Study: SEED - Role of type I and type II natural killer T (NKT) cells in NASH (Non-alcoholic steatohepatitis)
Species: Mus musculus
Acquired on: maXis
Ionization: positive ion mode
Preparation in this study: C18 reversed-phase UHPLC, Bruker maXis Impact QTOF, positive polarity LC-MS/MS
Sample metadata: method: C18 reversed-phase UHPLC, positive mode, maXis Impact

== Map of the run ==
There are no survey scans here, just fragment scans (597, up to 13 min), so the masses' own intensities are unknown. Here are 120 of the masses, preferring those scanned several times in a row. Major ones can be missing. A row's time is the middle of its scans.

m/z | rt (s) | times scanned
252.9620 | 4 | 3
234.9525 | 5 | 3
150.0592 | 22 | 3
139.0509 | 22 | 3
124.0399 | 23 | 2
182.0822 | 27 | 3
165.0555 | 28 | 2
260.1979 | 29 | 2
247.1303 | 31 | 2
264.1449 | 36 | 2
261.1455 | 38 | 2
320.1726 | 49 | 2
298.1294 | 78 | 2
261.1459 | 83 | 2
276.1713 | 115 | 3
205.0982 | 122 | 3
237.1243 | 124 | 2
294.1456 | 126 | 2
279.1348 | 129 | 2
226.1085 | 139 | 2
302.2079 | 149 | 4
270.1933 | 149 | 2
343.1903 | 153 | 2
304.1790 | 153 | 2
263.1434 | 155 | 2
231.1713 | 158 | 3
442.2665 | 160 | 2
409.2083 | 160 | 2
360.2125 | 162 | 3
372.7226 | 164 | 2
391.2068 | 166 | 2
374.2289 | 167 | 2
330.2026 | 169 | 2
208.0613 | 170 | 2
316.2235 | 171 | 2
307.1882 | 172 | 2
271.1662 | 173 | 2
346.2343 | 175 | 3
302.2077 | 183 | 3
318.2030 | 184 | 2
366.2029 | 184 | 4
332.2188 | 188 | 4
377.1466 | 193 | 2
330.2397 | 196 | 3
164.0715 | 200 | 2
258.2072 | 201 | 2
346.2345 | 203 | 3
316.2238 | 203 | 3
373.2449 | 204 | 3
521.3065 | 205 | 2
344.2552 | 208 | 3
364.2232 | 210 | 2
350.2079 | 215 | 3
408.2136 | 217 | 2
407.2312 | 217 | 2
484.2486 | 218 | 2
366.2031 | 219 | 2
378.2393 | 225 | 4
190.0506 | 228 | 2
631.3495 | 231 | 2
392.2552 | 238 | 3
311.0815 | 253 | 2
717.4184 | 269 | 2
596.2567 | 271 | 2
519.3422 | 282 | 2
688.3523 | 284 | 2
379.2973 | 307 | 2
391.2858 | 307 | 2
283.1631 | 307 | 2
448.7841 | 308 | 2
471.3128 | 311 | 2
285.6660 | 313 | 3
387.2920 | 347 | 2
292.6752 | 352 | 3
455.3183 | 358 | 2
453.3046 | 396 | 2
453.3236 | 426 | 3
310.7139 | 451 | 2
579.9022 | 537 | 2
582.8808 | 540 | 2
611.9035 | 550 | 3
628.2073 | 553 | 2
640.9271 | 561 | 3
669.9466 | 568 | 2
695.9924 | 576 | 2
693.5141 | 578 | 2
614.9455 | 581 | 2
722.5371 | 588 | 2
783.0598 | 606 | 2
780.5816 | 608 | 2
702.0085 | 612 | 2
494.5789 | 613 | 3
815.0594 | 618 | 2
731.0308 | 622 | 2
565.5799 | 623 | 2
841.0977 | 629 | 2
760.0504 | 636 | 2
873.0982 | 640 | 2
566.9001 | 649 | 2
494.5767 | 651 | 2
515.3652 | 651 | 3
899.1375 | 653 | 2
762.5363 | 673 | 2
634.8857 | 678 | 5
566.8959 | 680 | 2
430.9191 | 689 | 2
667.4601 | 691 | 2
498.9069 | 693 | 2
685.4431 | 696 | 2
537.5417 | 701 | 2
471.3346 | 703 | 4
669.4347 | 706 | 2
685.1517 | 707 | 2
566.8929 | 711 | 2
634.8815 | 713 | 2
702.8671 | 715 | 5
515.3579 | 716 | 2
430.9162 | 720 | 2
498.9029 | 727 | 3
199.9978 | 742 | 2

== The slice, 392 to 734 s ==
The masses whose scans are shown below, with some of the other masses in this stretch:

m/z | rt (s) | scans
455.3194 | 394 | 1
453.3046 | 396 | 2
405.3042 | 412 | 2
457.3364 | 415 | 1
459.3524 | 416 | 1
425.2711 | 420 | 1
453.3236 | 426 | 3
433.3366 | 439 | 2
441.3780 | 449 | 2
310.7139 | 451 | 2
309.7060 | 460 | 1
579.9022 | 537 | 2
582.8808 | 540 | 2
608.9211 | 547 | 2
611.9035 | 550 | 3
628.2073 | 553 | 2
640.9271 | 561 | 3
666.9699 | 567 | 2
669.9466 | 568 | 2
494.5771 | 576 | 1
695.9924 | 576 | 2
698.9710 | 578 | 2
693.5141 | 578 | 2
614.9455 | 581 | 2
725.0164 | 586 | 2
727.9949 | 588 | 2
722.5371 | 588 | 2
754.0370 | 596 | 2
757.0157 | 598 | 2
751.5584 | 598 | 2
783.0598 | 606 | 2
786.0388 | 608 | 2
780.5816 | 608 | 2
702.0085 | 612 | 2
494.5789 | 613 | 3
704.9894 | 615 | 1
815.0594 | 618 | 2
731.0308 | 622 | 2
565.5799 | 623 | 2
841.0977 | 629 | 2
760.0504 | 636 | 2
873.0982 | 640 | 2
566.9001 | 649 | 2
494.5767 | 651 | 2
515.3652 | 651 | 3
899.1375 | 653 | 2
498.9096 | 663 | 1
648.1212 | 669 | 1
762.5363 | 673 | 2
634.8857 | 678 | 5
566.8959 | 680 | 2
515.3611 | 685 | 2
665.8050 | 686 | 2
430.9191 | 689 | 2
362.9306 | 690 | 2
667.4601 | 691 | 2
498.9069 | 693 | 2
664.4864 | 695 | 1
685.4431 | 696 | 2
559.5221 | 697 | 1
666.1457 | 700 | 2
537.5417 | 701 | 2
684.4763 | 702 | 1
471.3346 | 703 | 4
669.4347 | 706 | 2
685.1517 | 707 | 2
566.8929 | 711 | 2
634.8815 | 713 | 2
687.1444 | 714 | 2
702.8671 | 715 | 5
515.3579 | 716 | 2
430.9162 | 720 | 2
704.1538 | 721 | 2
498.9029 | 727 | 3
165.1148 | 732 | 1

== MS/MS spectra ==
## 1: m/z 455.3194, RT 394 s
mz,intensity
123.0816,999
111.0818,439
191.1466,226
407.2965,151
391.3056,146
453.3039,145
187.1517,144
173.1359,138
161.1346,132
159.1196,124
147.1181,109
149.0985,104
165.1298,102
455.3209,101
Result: Fragments with one fitting formula: 147.1181 C11H15+, 123.0816 C8H11O+, 111.0818 C7H11O+.

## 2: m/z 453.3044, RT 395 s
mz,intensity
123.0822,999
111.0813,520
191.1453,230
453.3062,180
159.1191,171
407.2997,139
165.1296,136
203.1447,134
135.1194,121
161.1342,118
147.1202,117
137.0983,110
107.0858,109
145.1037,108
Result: Ion C29H41O4+, likely [M+H]+ of C29H40O4; structure open.
Peak assignments: 107.0858: C8H11+; 111.0813: C7H11O+; 123.0822: C8H11O+; 161.1342: C12H17+; 191.1453: C13H19O+; 203.1447: C14H19O+; 453.3062: C29H41O4+ (precursor)

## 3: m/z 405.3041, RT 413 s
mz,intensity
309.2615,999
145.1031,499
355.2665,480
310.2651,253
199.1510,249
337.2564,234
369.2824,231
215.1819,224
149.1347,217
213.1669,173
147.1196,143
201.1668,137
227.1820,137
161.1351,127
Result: Tentatively methyl (3alpha)-3-hydroxy-12-oxocholan-24-oate, COC(=O)CCC(C)C1CCC2C3CCC4CC(O)CCC4(C)C3CC(=O)C12C (C25H40O4, [M+H]+). Class: Steroids and steroid derivatives. This scan alone may not settle the call.
Peak assignments: 145.1031: C11H13+; 215.1819: C16H23+; 227.1820: C17H23+; 309.2615: C23H33+; 337.2564: C24H33O+; 355.2665: C24H35O2+; 369.2824: C25H37O2+ (2 H2O lost)
Candidates for C25H40O4 [M+H]+, with the chance of each: 50% methyl (3alpha)-3-hydroxy-12-oxocholan-24-oate, COC(=O)CCC(C)C1CCC2C3CCC4CC(O)CCC4(C)C3CC(=O)C12C; 6% 7b-Hydroxy-3-oxo-5b-cholan-24-oate, COC(=O)CCC(C)C1CCC2C3C(O)CC4CC(=O)CCC4(C)C3CCC12C; 6% COC(=O)CCC(C)C1CCC2C3CCC4CCCCC4(C)C3C(O)C(=O)C12C; 3% COC1CCC2(C)C(CCC3C2CC(=O)C2(C)C(C(C)CCC(=O)O)CCC32)C1; 35% other

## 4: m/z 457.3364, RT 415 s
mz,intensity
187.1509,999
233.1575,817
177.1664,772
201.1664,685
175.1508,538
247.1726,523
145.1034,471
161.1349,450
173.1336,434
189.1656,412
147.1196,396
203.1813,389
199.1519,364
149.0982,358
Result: Best ion formula, uncertain: C29H45O4+. This scan alone may not settle the call. Some main peaks are unassigned, so the spectrum may be mixed.

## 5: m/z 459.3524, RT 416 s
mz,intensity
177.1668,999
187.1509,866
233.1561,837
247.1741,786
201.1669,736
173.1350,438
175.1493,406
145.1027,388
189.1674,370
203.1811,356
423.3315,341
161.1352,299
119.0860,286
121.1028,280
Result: Mass differences fit 2 H2O to 423.3315. Fragments with one fitting formula: 145.1027 C11H13+, 121.1028 C9H13+, 119.0860 C9H11+.

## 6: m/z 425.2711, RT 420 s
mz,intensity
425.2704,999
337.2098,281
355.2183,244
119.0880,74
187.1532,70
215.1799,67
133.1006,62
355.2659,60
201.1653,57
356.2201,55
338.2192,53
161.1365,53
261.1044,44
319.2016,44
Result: Best ion formula, uncertain: C25H38NaO4+. This scan alone may not settle the call.

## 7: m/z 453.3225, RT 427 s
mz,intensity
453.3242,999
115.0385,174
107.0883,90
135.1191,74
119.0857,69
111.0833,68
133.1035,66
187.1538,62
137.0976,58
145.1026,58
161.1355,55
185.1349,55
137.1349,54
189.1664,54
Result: Best ion formula, uncertain: C24H46NaO6+. This scan alone may not settle the call.

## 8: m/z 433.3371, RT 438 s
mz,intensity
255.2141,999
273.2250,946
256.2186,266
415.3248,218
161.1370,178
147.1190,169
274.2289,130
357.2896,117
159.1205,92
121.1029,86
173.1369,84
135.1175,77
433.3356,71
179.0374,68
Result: Mass differences fit H2O to 415.3248. Fragments with one fitting formula: 135.1175 C10H15+, 121.1029 C9H13+. Tentative formulas, best first: C24H49O4S+ 0.40.

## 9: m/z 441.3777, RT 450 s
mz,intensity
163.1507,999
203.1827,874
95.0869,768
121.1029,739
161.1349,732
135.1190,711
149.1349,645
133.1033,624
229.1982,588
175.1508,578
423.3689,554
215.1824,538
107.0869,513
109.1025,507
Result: Best ion formula, uncertain: C30H49O2+. This scan alone may not settle the call. Some main peaks are unassigned, so the spectrum may be mixed.

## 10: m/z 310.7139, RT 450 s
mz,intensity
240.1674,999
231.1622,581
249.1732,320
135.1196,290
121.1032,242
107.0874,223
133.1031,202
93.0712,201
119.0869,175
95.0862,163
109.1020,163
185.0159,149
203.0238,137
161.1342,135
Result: Fragments with one fitting formula: 109.1020 C8H13+, 95.0862 C7H11+, 93.0712 C7H9+.

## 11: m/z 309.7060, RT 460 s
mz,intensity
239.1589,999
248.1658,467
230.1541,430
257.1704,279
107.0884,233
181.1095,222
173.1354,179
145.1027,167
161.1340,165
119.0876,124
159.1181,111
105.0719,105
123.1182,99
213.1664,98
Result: Unassigned.

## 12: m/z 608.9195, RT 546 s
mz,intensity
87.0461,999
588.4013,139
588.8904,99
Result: Reads as siloxane background ion. This scan alone may not settle the call.

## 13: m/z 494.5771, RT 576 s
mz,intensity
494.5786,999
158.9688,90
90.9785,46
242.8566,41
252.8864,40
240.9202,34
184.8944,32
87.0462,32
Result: Reads as inorganic or metal-containing ion.

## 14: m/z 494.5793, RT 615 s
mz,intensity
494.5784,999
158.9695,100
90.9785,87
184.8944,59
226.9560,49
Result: Reads as inorganic or metal-containing ion.

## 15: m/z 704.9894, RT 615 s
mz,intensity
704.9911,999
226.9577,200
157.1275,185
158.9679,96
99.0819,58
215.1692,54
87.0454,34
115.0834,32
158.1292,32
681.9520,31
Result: Ion C18H21BrF3N2O19+; neutral C18H20BrF3N2O19, RDBE 8; structure open.
Peak assignments: 87.0454: C4H7O2+; 99.0819: C6H11O+; 704.9911: C18H21BrF3N2O19+ (precursor)

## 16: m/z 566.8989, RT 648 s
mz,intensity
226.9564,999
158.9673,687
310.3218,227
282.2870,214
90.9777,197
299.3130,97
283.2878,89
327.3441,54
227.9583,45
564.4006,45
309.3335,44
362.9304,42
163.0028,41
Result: Reads as inorganic or metal-containing ion.

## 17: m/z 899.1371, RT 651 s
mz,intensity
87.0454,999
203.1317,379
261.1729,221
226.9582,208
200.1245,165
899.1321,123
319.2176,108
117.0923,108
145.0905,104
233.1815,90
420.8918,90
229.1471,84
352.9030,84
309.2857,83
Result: Fragments with one fitting formula: 117.0923 C6H13O2+, 87.0454 C4H7O2+.

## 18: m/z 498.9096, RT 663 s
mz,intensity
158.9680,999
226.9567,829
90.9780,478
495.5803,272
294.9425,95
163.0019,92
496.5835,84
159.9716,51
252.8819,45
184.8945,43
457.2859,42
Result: Reads as inorganic or metal-containing ion. This scan alone may not settle the call.

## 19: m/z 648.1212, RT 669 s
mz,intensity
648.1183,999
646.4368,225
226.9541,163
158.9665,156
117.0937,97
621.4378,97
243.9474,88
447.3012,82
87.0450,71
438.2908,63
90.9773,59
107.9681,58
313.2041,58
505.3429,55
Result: Reads as inorganic or metal-containing ion. This scan alone may not settle the call.

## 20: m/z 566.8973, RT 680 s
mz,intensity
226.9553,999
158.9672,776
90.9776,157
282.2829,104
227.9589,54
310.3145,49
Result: Reads as inorganic or metal-containing ion.

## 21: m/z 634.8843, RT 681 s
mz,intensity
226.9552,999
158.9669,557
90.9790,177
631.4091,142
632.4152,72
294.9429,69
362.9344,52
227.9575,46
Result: Reads as inorganic or metal-containing ion.

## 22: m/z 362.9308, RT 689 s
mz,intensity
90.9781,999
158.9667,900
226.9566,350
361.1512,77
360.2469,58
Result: Reads as inorganic or metal-containing ion.

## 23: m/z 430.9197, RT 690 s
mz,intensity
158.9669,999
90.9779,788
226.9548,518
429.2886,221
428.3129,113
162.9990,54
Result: Reads as salt cluster ion (C6H6O12Na7+).

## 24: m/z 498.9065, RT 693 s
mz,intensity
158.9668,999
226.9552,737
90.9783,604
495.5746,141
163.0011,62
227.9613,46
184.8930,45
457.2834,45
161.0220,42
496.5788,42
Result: Reads as salt cluster ion (C7H3O10F6Na6+).

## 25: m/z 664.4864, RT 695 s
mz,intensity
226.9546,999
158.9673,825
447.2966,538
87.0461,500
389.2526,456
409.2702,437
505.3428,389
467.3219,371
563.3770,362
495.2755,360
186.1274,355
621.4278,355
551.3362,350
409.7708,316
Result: Unknown.

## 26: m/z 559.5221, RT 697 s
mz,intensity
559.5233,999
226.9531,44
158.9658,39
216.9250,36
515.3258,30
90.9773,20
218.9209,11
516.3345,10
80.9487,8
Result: The ion is C34H68N2NaO2+. This ion alone may not settle the call.

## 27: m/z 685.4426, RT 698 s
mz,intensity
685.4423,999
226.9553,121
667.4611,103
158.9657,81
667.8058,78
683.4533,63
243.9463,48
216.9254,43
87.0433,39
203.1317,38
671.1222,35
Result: Best ion formula, uncertain: C42H63NaO4P+. This ion alone may not settle the call.

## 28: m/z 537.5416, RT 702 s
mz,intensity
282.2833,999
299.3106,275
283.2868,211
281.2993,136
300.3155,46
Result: Best ion formula, uncertain: C34H69N2O2+. This scan alone may not settle the call. Some main peaks are unassigned, so the spectrum may be mixed.

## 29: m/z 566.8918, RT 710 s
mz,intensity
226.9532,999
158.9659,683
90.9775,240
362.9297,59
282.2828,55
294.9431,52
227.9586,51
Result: Reads as salt cluster ion.

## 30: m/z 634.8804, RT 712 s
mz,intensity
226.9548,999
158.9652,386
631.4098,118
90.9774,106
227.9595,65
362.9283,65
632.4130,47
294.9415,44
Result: Reads as salt cluster ion.

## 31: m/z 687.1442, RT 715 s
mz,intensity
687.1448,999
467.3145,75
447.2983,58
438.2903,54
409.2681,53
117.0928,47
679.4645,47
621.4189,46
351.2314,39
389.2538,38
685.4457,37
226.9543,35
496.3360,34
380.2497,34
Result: Fragments with one fitting formula: 117.0928 C6H13O2+.

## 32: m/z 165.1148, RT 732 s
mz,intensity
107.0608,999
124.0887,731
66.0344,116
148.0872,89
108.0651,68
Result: The ion is C8H13N4+.
Peak assignments: 66.0344: C4H4N+ (C4H9N3 lost); 107.0608: C6H7N2+ (C2H6N2 lost); 124.0887: C6H10N3+ (C2H3N lost); 148.0872: C8H10N3+ (NH3 lost)

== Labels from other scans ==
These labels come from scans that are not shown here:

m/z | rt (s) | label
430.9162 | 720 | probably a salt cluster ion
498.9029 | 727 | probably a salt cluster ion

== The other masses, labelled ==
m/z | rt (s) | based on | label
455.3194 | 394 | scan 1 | unassigned
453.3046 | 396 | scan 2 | probably C29H40O4 [M+H]+
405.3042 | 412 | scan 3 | tentatively methyl (3alpha)-3-hydroxy-12-oxocholan-24-oate, C25H40O4 [M+H]+
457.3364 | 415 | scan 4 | tentatively C29H45O4+ (the spectrum may be mixed)
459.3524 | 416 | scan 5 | unassigned
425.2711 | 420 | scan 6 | tentatively C25H38NaO4+
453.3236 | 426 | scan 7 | tentatively C24H46NaO6+
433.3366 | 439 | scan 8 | unassigned
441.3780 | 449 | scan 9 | tentatively C30H49O2+ (the spectrum may be mixed)
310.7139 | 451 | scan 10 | unassigned
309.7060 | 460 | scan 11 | unassigned
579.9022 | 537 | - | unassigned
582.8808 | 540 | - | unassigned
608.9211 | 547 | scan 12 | probably a siloxane background ion
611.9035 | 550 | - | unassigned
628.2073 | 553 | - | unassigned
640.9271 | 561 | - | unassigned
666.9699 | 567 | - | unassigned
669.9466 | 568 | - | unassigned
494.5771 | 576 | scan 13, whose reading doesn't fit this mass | unassigned
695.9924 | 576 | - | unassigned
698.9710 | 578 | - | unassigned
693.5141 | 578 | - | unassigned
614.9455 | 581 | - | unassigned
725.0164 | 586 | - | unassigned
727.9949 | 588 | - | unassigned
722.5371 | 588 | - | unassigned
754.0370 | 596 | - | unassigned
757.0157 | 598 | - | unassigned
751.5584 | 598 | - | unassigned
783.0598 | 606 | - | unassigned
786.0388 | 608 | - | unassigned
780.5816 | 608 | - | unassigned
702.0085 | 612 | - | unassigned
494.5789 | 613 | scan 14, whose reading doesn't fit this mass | unassigned
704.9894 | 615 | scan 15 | C18H21BrF3N2O19+
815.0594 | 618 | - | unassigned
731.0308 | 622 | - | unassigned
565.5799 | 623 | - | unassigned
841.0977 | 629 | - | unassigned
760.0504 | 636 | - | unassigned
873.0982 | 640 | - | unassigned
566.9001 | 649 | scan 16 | probably an inorganic or metal-containing ion
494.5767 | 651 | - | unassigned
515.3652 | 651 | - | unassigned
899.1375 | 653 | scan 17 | unassigned
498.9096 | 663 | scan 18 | probably an inorganic or metal-containing ion
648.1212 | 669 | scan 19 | probably an inorganic or metal-containing ion
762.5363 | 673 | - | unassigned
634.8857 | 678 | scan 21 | probably an inorganic or metal-containing ion
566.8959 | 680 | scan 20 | probably an inorganic or metal-containing ion
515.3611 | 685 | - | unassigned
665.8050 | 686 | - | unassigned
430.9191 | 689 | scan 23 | probably a salt cluster ion
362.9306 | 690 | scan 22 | probably an inorganic or metal-containing ion
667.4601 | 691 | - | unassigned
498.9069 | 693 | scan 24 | probably a salt cluster ion
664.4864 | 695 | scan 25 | unassigned
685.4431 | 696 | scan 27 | tentatively C42H63NaO4P+
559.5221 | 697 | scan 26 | probably C34H68N2NaO2+
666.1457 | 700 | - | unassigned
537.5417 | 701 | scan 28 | tentatively C34H69N2O2+ (the spectrum may be mixed)
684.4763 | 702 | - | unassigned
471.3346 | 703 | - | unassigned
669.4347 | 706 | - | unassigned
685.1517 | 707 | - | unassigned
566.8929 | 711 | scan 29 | probably a salt cluster ion
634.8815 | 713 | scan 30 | probably a salt cluster ion
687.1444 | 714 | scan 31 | unassigned
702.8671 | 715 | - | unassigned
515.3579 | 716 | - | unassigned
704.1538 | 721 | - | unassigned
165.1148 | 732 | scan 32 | C8H13N4+